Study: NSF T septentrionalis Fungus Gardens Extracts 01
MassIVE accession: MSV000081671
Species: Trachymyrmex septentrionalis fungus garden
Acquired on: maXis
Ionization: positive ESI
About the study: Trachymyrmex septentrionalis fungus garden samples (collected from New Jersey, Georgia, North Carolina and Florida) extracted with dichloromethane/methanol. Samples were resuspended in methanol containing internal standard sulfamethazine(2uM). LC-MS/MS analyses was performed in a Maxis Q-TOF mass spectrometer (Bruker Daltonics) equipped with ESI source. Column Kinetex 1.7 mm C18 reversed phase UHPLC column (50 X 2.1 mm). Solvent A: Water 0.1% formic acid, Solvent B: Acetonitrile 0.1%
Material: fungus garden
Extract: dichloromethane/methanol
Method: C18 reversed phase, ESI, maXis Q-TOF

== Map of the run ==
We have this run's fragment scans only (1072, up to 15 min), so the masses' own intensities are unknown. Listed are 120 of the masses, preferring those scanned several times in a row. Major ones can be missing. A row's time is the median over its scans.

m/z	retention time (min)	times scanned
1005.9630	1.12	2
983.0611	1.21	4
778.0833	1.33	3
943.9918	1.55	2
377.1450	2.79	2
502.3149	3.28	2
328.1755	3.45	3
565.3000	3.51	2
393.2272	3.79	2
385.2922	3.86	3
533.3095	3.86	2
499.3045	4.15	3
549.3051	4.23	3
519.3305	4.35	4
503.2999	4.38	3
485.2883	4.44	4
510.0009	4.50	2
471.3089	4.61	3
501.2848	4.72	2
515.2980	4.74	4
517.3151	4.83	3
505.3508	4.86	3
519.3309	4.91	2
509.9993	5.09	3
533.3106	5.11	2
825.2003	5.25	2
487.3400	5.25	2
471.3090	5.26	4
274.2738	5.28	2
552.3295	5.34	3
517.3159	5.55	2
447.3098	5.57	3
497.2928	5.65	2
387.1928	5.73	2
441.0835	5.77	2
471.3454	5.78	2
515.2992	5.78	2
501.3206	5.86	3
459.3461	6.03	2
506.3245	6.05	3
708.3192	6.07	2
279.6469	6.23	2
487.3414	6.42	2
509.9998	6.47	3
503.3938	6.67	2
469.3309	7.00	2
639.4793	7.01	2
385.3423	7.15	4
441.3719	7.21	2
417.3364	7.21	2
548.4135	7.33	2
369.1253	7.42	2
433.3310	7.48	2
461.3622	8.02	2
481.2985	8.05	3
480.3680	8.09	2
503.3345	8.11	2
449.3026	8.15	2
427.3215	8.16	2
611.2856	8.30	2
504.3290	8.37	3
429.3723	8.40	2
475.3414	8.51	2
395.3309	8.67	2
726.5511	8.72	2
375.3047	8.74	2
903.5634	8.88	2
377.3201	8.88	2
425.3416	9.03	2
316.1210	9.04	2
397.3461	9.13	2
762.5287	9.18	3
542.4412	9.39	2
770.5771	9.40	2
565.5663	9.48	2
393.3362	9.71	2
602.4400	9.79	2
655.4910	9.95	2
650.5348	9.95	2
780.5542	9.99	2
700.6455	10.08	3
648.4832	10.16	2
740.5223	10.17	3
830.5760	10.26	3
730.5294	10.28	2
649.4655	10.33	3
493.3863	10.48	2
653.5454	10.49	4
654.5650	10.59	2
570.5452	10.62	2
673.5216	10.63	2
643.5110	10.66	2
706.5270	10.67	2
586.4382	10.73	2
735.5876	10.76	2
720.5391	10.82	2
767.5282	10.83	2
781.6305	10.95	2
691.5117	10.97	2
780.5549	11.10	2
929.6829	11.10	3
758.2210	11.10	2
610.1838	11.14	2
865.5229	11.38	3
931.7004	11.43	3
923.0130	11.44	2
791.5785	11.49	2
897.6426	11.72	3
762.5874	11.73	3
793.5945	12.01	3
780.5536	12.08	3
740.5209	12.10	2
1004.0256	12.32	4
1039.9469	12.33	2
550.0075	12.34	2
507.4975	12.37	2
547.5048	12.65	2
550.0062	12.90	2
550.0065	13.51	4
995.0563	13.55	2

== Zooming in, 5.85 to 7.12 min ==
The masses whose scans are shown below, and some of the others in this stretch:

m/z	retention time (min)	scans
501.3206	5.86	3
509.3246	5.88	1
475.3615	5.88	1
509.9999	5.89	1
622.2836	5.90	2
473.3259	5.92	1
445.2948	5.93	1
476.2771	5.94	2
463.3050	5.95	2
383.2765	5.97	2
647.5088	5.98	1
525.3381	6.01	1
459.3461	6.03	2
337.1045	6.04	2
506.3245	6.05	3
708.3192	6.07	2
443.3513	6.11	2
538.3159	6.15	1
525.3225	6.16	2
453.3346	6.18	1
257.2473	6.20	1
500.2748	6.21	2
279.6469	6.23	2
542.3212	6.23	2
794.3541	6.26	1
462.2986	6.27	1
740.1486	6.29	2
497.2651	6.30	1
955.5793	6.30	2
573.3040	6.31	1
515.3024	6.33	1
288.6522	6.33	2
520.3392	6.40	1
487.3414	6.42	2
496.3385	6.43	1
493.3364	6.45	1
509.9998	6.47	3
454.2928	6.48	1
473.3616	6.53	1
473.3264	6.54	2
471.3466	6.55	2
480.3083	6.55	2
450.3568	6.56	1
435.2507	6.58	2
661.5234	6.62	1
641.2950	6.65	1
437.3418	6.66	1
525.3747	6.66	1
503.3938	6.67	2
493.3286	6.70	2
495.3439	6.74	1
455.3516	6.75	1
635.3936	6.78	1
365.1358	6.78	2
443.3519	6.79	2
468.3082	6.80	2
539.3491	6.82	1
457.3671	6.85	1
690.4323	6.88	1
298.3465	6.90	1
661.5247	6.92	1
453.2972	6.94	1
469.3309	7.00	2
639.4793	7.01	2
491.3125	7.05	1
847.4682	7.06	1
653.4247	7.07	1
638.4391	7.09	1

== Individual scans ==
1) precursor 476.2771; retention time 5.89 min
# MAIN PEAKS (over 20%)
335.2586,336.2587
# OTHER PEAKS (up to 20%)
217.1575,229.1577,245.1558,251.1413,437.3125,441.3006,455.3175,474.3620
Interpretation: [M+H]+ of LPE 18:3, C23H42NO7P (rule-based lipid annotation).

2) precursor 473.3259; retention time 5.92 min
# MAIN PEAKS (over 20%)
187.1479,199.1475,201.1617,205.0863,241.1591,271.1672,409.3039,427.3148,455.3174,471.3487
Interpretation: Tentative composition C29H45O5+. Some main peaks are unassigned, so the spectrum may be mixed.

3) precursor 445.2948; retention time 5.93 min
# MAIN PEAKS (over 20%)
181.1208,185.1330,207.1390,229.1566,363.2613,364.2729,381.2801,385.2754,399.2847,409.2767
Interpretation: Tentative composition C27H41O5+. This ion alone may not settle the call.

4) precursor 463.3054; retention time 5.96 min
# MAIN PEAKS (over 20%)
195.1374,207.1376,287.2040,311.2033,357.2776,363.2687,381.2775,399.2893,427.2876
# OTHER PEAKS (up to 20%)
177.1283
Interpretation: Composition C27H43O6+; not identified further. Estimated probability 0.94.

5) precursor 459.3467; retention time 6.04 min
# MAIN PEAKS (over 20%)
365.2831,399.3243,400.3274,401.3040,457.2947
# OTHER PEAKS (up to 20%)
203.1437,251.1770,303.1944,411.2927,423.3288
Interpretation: Peaks explained: 401.3040 C26H41O3+, 399.3243 C27H43O2+, 365.2831 C26H37O+. Composition C29H47O4+; not identified further. Estimated probability 0.95.
Ranked candidates for C29H46O4 [M+H]+: 0.08 Tigogenin acetate, CC(=O)OC1CCC2(C)C(CCC3C2CCC2(C)C3CC3OC4(CCC(C)CO4)C(C)C32)C1; 0.07 CC(=O)OC1CCC2(C)C3=C(CCC2C1(C)C)C1(C)CCC(C(C)CCC(=O)O)C1(C)CC3; 0.85 something else

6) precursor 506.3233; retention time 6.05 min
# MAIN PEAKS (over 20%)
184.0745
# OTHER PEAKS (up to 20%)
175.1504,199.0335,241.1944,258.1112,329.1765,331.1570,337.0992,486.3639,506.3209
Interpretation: Tentative composition C25H49NO7P+. Estimated probability 0.85. Likely class: Glycerophospholipids.

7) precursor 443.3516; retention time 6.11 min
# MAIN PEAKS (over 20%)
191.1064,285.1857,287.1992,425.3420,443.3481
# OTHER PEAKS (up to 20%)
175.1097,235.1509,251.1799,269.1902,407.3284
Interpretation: Assigned product ions: 425.3420 C29H45O2+, 287.1992 C19H27O2+, 285.1857 C19H25O2+, 191.1064 C12H15O2+. Composition C29H47O3+; not identified further. Estimated probability 0.99. Likely class: Steroids and steroid derivatives.

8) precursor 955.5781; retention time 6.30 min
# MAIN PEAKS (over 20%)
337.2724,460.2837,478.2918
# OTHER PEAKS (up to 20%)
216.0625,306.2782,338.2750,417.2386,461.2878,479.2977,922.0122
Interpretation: Fragments: 478.2918 C23H45NO7P+, 337.2724 C21H37O3+. Tentative composition C46H89N2O14P2+. Estimated probability 0.82. Likely class: Glycerophospholipids.

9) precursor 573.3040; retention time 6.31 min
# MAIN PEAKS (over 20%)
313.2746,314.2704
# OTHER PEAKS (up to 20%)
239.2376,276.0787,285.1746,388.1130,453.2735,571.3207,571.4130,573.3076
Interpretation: A weak lead: LPI 16:0, C25H49O12P, [M+H]+. This scan alone may not settle the call. Estimated probability 0.69.

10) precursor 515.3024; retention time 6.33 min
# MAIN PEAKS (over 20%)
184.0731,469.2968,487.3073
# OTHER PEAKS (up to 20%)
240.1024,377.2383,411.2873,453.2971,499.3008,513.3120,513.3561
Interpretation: Precursor loses CO to 487.3073, CH2O2 to 469.2968.

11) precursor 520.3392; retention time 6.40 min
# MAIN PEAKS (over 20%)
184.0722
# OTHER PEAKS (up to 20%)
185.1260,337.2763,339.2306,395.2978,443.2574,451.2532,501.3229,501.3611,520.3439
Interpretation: A weak lead: LPC 18:2, C26H50NO7P, [M+H]+. Estimated probability 0.57.

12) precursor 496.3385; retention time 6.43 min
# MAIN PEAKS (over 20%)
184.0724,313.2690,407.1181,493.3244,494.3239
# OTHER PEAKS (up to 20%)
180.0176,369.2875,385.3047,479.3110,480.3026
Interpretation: Tentative composition C24H51NO7P+.

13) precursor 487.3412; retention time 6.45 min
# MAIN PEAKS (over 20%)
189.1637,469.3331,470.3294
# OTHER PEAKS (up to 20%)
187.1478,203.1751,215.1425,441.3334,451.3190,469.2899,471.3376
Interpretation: Fragment formulas: 469.3331 C30H45O4+, 189.1637 C14H21+, 187.1478 C14H19+. Composition C30H47O5+; not identified further.

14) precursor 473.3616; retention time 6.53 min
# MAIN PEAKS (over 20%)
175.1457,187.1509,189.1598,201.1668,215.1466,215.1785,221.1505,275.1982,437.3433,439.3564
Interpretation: Composition C30H49O4+; not identified further. Some main peaks are unassigned, so the spectrum may be mixed.

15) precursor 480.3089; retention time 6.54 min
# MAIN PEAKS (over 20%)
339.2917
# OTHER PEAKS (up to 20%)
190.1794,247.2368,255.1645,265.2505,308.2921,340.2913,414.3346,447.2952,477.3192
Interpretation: Lipid: LPE 18:1 (C23H46NO7P, [M+H]+). Double-bond position and branching are not determined.

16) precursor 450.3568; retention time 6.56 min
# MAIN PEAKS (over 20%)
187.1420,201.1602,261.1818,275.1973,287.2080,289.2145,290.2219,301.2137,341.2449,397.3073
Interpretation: Tentative composition C27H48NO4+. Some main peaks are unassigned, so the spectrum may be mixed.

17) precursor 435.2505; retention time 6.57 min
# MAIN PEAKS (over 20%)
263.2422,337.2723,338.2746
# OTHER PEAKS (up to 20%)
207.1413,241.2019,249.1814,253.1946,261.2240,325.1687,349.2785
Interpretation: Fragment formulas: 337.2723 C21H37O3+, 253.1946 C19H25+. Probably LPA 18:2, C21H39O7P, as [M+H]+. Estimated probability 0.74.

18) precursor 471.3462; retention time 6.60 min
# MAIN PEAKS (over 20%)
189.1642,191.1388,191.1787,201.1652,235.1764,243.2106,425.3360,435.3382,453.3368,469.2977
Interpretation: Composition C30H47O4+; not identified further. Some main peaks are unassigned, so the spectrum may be mixed.

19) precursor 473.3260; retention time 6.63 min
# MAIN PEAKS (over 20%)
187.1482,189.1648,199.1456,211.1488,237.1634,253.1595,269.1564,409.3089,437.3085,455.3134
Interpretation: Composition C29H45O5+; not identified further.

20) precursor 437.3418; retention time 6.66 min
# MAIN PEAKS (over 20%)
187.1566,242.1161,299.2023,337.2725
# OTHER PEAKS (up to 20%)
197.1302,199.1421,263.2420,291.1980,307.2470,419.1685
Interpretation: Tentative composition C30H45O2+. This scan alone may not settle the call. Some main peaks are unassigned, so the spectrum may be mixed.

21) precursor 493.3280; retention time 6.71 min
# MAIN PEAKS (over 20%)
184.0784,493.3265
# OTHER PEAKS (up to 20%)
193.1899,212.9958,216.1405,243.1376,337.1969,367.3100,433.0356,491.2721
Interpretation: Tentative composition C30H46NaO4+. This scan alone may not settle the call.

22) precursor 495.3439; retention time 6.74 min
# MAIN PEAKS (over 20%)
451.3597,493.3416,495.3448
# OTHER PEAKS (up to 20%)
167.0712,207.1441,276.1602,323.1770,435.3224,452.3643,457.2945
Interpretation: Tentative composition C30H48NaO4+.

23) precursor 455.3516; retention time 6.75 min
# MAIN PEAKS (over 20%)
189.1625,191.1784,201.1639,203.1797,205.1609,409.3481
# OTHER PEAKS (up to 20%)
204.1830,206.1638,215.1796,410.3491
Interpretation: Composition C30H47O3+; not identified further. This scan alone may not settle the call. Estimated probability 0.96.
Ranked candidates: 0.08 Hederagenin, CC1(C)CCC2(C(=O)O)CCC3(C)C(=CCC4C5(C)CCC(O)C(C)(CO)C5CCC43C)C2C1 as [M+H-H2O]+; 0.04 oleanonic acid, CC1(C)CCC2(C(=O)O)CCC3(C)C(=CCC4C5(C)CCC(=O)C(C)(C)C5CCC43C)C2C1 as [M+H]+; 0.03 Corosolic acid, CC1CCC2(C(=O)O)CCC3(C)C(=CCC4C5(C)CC(O)C(O)C(C)(C)C5CCC43C)C2C1C as [M+H-H2O]+; 0.85 something else

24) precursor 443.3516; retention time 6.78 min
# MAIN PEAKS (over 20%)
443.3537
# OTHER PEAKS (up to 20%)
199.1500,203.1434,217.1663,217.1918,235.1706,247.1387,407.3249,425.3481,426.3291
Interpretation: Tentative composition C29H47O3+.

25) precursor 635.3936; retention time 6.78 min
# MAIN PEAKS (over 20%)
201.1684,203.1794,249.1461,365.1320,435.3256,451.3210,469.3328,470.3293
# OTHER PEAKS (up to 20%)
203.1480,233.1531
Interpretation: Assigned ions: 469.3328 C30H45O4+, 451.3210 C30H43O3+, 435.3256 C30H43O2+, 233.1531 C15H21O2+, 203.1794 C15H23+. Composition C39H55O7+; not identified further.

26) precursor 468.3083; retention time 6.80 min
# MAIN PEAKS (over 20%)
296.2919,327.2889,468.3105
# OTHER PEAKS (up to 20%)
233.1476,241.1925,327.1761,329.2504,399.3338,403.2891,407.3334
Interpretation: Level 3: LPE 17:0 | C22H46NO7P | [M+H]+.

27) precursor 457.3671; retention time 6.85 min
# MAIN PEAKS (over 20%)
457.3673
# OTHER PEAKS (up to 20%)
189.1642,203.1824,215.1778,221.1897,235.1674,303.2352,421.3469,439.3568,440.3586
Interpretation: Fragments: 439.3568 C30H47O2+, 421.3469 C30H45O+, 189.1642 C14H21+. Composition C30H49O3+; not identified further.

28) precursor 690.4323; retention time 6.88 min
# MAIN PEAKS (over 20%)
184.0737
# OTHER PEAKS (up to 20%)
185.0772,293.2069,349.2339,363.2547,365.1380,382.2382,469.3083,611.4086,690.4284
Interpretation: A weak lead: PS 29:2, C35H64NO10P, [M+H]+. This scan alone may not settle the call. Estimated probability 0.69.

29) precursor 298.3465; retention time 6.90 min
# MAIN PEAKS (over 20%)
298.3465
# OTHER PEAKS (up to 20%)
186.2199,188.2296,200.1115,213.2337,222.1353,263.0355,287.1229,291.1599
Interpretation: Tentative composition C20H44N+.

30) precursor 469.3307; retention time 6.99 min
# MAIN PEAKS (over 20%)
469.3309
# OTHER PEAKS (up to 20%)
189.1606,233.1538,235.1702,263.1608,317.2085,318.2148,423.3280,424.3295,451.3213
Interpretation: Composition C30H45O4+; not identified further.

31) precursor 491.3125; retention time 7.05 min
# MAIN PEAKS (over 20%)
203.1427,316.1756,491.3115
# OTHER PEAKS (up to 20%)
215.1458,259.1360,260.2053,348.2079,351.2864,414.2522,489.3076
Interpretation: Composition C30H44NaO4+; not identified further. This ion alone may not settle the call.

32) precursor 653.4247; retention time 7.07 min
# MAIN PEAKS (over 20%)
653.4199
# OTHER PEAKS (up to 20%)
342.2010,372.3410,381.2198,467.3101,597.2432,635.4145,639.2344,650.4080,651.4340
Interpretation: Precursor loses H2O to 635.4145.

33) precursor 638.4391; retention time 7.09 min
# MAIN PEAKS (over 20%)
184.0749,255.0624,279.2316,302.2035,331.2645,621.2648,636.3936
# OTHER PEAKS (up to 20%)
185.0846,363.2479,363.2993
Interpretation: Tentative composition C32H65NO9P+. This scan alone may not settle the call.

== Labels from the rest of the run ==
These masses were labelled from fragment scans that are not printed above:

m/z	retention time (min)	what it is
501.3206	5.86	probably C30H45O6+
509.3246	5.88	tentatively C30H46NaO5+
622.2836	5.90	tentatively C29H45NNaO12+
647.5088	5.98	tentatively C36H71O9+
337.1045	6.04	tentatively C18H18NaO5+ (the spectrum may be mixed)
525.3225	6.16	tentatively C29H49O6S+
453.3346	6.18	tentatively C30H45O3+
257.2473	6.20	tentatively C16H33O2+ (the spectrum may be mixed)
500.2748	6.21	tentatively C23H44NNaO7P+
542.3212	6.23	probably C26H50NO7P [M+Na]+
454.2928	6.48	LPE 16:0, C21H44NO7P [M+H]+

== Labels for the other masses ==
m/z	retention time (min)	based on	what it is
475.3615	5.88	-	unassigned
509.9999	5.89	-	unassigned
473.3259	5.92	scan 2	tentatively C29H45O5+ (the spectrum may be mixed)
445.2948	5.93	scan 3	tentatively C27H41O5+
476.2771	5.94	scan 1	LPE 18:3, C23H42NO7P [M+H]+
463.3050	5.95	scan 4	C27H43O6+
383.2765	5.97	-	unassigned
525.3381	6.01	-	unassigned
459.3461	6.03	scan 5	C29H47O4+
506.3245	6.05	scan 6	tentatively C25H49NO7P+
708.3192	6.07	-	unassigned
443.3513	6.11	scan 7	C29H47O3+
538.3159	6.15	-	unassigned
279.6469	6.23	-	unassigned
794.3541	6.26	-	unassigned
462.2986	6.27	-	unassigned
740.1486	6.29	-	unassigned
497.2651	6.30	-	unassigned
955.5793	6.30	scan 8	tentatively C46H89N2O14P2+
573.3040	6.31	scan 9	tentatively LPI 16:0, C25H49O12P [M+H]+
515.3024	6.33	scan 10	unassigned
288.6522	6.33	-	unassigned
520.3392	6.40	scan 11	tentatively LPC 18:2, C26H50NO7P [M+H]+
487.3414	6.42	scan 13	probably C30H47O5+
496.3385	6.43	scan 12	tentatively C24H51NO7P+
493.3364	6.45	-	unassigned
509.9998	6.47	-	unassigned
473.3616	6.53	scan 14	probably C30H49O4+ (the spectrum may be mixed)
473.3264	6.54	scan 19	probably C29H45O5+
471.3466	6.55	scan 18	probably C30H47O4+ (the spectrum may be mixed)
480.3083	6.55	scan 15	LPE 18:1, C23H46NO7P [M+H]+
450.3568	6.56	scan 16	tentatively C27H48NO4+ (the spectrum may be mixed)
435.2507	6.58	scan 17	likely LPA 18:2, C21H39O7P [M+H]+
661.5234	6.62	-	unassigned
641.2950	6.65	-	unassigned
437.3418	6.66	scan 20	tentatively C30H45O2+ (the spectrum may be mixed)
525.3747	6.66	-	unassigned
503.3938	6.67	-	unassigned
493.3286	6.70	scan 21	tentatively C30H46NaO4+
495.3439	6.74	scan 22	tentatively C30H48NaO4+
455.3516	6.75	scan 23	probably C30H47O3+
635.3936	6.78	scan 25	probably C39H55O7+
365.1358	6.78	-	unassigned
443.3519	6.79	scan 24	tentatively C29H47O3+
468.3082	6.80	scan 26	LPE 17:0, C22H46NO7P [M+H]+
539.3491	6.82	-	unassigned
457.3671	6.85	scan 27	probably C30H49O3+
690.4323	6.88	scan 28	tentatively PS 29:2, C35H64NO10P [M+H]+
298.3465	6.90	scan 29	tentatively C20H44N+
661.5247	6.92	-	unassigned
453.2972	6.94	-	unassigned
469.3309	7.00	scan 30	probably C30H45O4+
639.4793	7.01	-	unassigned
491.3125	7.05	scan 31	probably C30H44NaO4+
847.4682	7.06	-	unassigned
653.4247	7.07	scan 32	unassigned
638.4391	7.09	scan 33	tentatively C32H65NO9P+